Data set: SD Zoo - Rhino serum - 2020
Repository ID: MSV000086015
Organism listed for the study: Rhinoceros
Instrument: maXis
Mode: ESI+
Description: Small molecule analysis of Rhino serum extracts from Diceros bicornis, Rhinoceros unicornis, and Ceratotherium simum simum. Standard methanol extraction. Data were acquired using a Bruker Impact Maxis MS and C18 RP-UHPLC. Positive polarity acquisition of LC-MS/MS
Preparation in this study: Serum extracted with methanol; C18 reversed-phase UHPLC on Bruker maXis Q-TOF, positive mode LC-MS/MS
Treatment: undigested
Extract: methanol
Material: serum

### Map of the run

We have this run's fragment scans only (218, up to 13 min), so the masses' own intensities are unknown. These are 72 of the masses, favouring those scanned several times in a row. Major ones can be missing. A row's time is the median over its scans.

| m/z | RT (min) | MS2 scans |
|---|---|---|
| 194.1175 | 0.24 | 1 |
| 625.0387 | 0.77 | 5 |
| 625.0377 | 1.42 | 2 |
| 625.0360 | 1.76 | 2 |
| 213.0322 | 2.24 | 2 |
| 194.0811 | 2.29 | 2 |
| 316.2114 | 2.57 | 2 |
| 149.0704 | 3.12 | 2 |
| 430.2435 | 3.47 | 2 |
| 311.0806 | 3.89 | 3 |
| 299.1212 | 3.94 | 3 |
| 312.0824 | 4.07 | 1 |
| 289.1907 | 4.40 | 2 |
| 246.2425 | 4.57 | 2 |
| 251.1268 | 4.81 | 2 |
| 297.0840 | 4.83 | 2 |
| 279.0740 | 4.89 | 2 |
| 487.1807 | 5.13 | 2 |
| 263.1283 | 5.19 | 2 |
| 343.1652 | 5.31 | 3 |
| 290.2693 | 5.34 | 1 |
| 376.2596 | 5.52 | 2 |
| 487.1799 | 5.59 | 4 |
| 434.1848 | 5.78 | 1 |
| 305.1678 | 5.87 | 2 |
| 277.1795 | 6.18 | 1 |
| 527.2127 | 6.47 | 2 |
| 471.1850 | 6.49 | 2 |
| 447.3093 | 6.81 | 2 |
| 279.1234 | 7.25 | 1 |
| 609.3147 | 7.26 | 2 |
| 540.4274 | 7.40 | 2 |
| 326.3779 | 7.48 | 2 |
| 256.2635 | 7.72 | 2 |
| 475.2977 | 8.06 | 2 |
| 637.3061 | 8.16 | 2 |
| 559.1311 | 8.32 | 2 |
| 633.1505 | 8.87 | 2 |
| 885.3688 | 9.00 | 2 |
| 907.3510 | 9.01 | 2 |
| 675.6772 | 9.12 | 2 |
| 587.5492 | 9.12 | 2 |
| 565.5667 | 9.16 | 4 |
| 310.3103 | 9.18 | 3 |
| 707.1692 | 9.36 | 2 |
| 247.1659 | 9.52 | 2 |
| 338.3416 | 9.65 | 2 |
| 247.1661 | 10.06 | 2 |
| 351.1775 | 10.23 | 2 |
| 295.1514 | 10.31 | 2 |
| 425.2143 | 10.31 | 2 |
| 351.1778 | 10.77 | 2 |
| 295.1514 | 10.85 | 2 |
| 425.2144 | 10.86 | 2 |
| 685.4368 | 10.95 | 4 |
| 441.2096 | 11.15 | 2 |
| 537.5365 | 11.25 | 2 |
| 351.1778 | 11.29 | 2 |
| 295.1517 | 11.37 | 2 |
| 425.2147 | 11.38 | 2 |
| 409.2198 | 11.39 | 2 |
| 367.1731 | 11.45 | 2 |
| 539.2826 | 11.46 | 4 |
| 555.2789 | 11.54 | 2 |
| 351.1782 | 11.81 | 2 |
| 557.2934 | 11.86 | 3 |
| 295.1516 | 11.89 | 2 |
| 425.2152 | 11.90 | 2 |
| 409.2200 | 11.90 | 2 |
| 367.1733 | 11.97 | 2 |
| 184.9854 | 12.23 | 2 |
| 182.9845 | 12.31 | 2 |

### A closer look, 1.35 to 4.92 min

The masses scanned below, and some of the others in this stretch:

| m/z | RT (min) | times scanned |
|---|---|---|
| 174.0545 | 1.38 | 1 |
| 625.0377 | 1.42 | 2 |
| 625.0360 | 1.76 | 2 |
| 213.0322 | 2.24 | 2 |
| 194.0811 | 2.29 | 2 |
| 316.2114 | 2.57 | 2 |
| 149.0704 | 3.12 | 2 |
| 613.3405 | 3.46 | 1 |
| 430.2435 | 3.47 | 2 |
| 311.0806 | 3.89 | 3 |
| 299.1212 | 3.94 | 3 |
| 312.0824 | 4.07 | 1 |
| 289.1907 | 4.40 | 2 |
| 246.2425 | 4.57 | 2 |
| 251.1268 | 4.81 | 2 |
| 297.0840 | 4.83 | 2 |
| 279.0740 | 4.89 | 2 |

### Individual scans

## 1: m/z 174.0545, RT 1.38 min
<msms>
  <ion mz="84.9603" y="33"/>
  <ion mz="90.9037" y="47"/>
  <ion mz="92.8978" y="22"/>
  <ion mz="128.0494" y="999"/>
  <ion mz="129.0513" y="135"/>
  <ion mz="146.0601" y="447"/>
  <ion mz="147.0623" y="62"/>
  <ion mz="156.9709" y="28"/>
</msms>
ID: [M+H]+ of C10H7NO2; best candidate, uncertain: 2-quinolinecarboxylic acid, O=C(O)c1ccc2ccccc2n1.
Ranked candidates for C10H7NO2 [M+H]+: 2-quinolinecarboxylic acid, O=C(O)c1ccc2ccccc2n1 0.64; none of these 0.36
Peak formulas, by exact mass: 128.0494: C9H6N+; 146.0601: C9H8NO+

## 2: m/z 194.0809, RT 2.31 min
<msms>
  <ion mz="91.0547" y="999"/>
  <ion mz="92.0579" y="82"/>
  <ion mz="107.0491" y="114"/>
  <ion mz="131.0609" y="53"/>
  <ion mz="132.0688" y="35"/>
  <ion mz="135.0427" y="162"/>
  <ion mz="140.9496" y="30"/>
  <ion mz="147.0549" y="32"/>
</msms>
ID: Tentative composition C10H12NO3+. The call may need more than this one scan.
Peak formulas, by exact mass: 91.0547: C7H7+; 107.0491: C7H7O+

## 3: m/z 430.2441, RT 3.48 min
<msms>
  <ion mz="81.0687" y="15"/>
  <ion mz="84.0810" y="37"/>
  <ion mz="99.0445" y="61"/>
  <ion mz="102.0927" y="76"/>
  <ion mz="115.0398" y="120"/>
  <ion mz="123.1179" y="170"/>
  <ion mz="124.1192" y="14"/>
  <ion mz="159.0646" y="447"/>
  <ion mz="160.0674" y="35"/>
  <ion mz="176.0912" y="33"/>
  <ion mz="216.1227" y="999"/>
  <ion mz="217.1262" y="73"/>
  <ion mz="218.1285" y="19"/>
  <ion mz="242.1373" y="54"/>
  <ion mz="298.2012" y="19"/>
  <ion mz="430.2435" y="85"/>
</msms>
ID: Likely COC(=O)CCC(=O)OCCN1C(C)(C)CC(OC(=O)CCC(=O)OC)CC1(C)C (C21H35NO8, [M+H]+). Class: Carboxylic acids and derivatives.
Ranked candidates for C21H35NO8 [M+H]+: COC(=O)CCC(=O)OCCN1C(C)(C)CC(OC(=O)CCC(=O)OC)CC1(C)C 0.78; none of these 0.22
Peak formulas, by exact mass: 99.0445: C5H7O2+; 115.0398: C5H7O3+; 123.1179: C9H15+; 159.0646: C7H11O4+; 216.1227: C10H18NO4+; 242.1373: C12H20NO4+; 430.2435: precursor

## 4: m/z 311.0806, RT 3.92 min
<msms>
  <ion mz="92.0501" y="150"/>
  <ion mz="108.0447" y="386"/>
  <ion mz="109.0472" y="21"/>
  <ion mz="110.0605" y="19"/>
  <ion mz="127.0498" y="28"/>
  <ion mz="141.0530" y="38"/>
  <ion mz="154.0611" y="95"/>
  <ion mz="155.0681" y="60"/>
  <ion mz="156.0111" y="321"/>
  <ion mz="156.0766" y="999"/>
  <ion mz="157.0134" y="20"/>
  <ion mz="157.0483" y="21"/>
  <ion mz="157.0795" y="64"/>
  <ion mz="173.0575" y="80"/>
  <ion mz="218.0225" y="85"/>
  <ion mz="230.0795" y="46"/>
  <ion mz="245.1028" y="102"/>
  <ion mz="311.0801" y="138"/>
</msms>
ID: Likely Sulfadimethoxine, COc1cc(NS(=O)(=O)c2ccc(N)cc2)nc(OC)n1 (C12H14N4O4S, [M+H]+). Class: Benzene and substituted derivatives.
Ranked candidates for C12H14N4O4S [M+H]+: Sulfadimethoxine, COc1cc(NS(=O)(=O)c2ccc(N)cc2)nc(OC)n1 0.79; sulphamoprine, COc1cc(OC)nc(NS(=O)(=O)c2ccc(N)cc2)n1 0.09; Sulfadoxine, COc1ncnc(NS(=O)(=O)c2ccc(N)cc2)c1OC 0.05; none of these 0.07
Peak formulas, by exact mass: 92.0501: C6H6N+; 108.0447: C6H6NO+; 154.0611: C6H8N3O2+; 156.0111: C6H6NO2S+; 156.0766: C6H10N3O2+; 218.0225: C6H8N3O4S+; 245.1028: C12H13N4O2+; 311.0801: precursor

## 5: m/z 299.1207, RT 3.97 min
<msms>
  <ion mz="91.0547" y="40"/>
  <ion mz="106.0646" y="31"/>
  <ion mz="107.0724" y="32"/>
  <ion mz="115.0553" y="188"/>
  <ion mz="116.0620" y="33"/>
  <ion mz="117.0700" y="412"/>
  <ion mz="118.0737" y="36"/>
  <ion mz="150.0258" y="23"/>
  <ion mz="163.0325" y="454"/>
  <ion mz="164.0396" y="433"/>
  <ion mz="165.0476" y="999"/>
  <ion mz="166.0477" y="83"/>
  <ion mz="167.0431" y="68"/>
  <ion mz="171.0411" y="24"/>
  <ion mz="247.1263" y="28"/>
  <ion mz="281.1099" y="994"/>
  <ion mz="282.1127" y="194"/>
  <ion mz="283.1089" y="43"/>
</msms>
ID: [M+H]+ of C17H18N2OS; best candidate, uncertain: Cc1ccc2nc(SCC(C)(O)c3ccccc3)[nH]c2c1. Class: Benzimidazoles.
Ranked candidates for C17H18N2OS [M+H]+: Cc1ccc2nc(SCC(C)(O)c3ccccc3)[nH]c2c1 0.64; none of these 0.36
Peak formulas, by exact mass: 115.0553: C9H7+; 117.0700: C9H9+; 163.0325: C8H7N2S+; 164.0396: C8H8N2S+•; 165.0476: C8H9N2S+; 281.1099: C17H17N2S+

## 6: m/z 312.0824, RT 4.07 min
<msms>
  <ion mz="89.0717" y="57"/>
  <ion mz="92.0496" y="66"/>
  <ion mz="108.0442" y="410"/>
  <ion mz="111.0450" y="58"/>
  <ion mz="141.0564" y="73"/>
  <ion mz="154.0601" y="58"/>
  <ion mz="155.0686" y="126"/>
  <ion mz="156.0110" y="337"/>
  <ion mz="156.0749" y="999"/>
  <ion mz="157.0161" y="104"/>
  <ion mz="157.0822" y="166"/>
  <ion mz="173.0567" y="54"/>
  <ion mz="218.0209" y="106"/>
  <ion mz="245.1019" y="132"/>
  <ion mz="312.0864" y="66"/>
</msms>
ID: Small ions: 111.0450 C6H7O2+, 92.0496 C6H6N+, 89.0717 C3H9N2O+.

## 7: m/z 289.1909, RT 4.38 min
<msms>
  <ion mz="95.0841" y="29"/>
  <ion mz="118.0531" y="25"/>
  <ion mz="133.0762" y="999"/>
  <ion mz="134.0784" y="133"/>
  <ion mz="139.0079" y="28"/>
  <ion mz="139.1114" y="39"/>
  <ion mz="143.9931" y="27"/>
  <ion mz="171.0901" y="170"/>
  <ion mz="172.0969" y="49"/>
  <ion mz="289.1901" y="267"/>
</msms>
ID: Small ions: 133.0762 C8H9N2+. Tentative formulas, best first: C17H25N2O2+, score 0.32.

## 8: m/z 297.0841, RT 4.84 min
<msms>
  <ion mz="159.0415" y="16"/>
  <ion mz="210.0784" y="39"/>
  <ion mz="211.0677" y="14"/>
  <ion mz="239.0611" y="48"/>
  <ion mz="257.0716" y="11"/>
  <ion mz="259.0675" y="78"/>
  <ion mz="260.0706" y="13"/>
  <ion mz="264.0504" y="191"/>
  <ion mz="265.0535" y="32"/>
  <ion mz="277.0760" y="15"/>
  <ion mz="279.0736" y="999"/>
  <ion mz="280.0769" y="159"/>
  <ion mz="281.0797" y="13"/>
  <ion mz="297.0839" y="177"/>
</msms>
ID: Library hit: Flunixin; C14H11F3N2O2; [M+H]+; Cc1c(Nc2ncccc2C(=O)O)cccc1C(F)(F)F. Regioisomers cannot be ruled out by MS2. Class: Benzenoids > Benzene and substituted derivatives.
Peak formulas, by exact mass: 159.0415: C8H6F3+; 264.0504: C13H7F3N2O+•; 279.0736: C14H10F3N2O+; 297.0839: precursor

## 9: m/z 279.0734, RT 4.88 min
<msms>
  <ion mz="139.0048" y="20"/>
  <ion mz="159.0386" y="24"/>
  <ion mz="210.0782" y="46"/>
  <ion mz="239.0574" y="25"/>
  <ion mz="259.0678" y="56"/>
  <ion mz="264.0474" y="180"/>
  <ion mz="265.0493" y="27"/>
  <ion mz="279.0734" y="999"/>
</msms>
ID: Comes out with scan 8, and together they fit one molecule, C14H11F3N2O2, as [M+H]+ there and [M+H-H2O]+ here. That would make the ion C14H10F3N2O+.

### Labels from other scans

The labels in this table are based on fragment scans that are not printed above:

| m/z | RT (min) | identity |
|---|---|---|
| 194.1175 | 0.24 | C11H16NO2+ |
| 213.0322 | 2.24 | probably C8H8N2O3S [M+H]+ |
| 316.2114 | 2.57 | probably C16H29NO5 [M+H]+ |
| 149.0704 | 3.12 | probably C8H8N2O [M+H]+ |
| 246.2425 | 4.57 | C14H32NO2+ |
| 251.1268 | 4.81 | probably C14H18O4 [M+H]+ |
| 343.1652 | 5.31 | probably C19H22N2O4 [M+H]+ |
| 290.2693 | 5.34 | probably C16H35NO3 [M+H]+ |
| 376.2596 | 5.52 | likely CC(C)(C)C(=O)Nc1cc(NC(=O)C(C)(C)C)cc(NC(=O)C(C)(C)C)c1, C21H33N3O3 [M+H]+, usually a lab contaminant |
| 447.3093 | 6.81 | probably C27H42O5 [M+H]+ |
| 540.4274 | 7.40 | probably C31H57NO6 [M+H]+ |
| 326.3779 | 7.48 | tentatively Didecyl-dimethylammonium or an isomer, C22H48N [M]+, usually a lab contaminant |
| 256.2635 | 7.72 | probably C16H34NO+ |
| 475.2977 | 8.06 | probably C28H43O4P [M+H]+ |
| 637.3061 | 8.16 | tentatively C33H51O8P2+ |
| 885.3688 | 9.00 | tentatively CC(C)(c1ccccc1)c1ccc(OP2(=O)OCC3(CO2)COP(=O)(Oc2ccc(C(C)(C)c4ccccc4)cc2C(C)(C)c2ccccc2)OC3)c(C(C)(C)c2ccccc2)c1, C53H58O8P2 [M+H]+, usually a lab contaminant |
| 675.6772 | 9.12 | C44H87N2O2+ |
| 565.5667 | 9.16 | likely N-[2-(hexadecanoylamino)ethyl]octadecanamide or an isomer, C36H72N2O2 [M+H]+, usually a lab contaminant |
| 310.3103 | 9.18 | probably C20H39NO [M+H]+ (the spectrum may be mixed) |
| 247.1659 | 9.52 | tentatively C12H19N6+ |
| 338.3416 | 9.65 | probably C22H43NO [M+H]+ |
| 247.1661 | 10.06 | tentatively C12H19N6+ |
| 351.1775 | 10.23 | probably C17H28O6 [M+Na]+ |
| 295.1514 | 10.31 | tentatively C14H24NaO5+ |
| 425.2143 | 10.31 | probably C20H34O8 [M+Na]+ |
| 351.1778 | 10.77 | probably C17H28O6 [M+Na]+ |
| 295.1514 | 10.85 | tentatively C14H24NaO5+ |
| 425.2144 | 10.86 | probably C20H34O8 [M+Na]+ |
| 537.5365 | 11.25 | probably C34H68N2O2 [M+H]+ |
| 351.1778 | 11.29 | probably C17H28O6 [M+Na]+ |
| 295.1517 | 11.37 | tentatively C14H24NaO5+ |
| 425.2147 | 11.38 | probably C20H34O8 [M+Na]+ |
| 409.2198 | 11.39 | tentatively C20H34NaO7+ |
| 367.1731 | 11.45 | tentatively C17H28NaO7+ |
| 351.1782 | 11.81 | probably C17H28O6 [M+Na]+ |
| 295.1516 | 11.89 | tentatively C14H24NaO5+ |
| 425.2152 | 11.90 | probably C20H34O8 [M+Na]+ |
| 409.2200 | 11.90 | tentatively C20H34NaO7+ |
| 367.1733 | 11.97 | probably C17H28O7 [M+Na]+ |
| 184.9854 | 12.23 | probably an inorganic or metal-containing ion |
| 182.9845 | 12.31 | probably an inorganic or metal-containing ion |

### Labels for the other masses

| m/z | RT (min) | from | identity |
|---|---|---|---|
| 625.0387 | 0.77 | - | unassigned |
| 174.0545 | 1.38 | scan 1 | tentatively 2-quinolinecarboxylic acid, C10H7NO2 [M+H]+ |
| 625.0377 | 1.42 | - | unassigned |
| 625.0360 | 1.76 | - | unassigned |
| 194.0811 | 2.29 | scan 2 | tentatively C10H12NO3+ |
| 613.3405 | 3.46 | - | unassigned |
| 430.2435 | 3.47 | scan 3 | likely COC(=O)CCC(=O)OCCN1C(C)(C)CC(OC(=O)CCC(=O)OC)CC1(C)C, C21H35NO8 [M+H]+, usually a lab contaminant |
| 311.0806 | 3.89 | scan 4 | likely Sulfadimethoxine, C12H14N4O4S [M+H]+, often an added standard |
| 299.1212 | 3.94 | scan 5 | tentatively Cc1ccc2nc(SCC(C)(O)c3ccccc3)[nH]c2c1, C17H18N2OS [M+H]+ |
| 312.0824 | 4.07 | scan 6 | unassigned |
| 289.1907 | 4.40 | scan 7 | unassigned |
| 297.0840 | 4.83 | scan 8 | putatively Flunixin, C14H11F3N2O2 [M+H]+ |
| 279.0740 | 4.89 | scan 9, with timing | probably [M+H-H2O]+ of the molecule that gives 297.0840 (putatively Flunixin) |
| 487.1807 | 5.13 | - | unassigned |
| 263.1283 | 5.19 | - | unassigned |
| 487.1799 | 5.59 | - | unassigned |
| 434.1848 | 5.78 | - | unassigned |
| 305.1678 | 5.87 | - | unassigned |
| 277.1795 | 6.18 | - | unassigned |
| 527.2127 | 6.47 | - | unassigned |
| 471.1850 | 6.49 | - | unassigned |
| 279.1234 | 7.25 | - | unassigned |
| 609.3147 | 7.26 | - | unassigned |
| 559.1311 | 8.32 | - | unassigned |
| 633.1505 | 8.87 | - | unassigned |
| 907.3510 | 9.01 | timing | probably [M+Na]+ of the molecule that gives 885.3688 (C53H58O8P2), usually a lab contaminant |
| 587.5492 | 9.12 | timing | probably [M+Na]+ of the molecule that gives 565.5667 (likely N-[2-(hexadecanoylamino)ethyl]octadecanamide or an isomer), usually a lab contaminant |
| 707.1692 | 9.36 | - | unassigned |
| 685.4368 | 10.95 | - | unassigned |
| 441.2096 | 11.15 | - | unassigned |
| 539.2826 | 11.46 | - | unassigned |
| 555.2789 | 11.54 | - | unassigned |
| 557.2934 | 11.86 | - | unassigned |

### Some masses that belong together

- At 4.83 min, 2 masses probably come from one molecule, putatively Flunixin (C14H11F3N2O2): 297.0840 [M+H]+ and 279.0740 [M+H-H2O]+.
- At 9.00 min, 2 masses probably come from one molecule, tentatively CC(C)(c1ccccc1)c1ccc(OP2(=O)OCC3(CO2)COP(=O)(Oc2ccc(C(C)(C)c4ccccc4)cc2C(C)(C)c2ccccc2)OC3)c(C(C)(C)c2ccccc2)c1 (C53H58O8P2), usually a lab contaminant: 885.3688 [M+H]+ and 907.3510 [M+Na]+.
- At 9.16 min, 2 masses probably come from one molecule, likely N-[2-(hexadecanoylamino)ethyl]octadecanamide or an isomer (C36H72N2O2), usually a lab contaminant: 565.5667 [M+H]+ and 587.5492 [M+Na]+.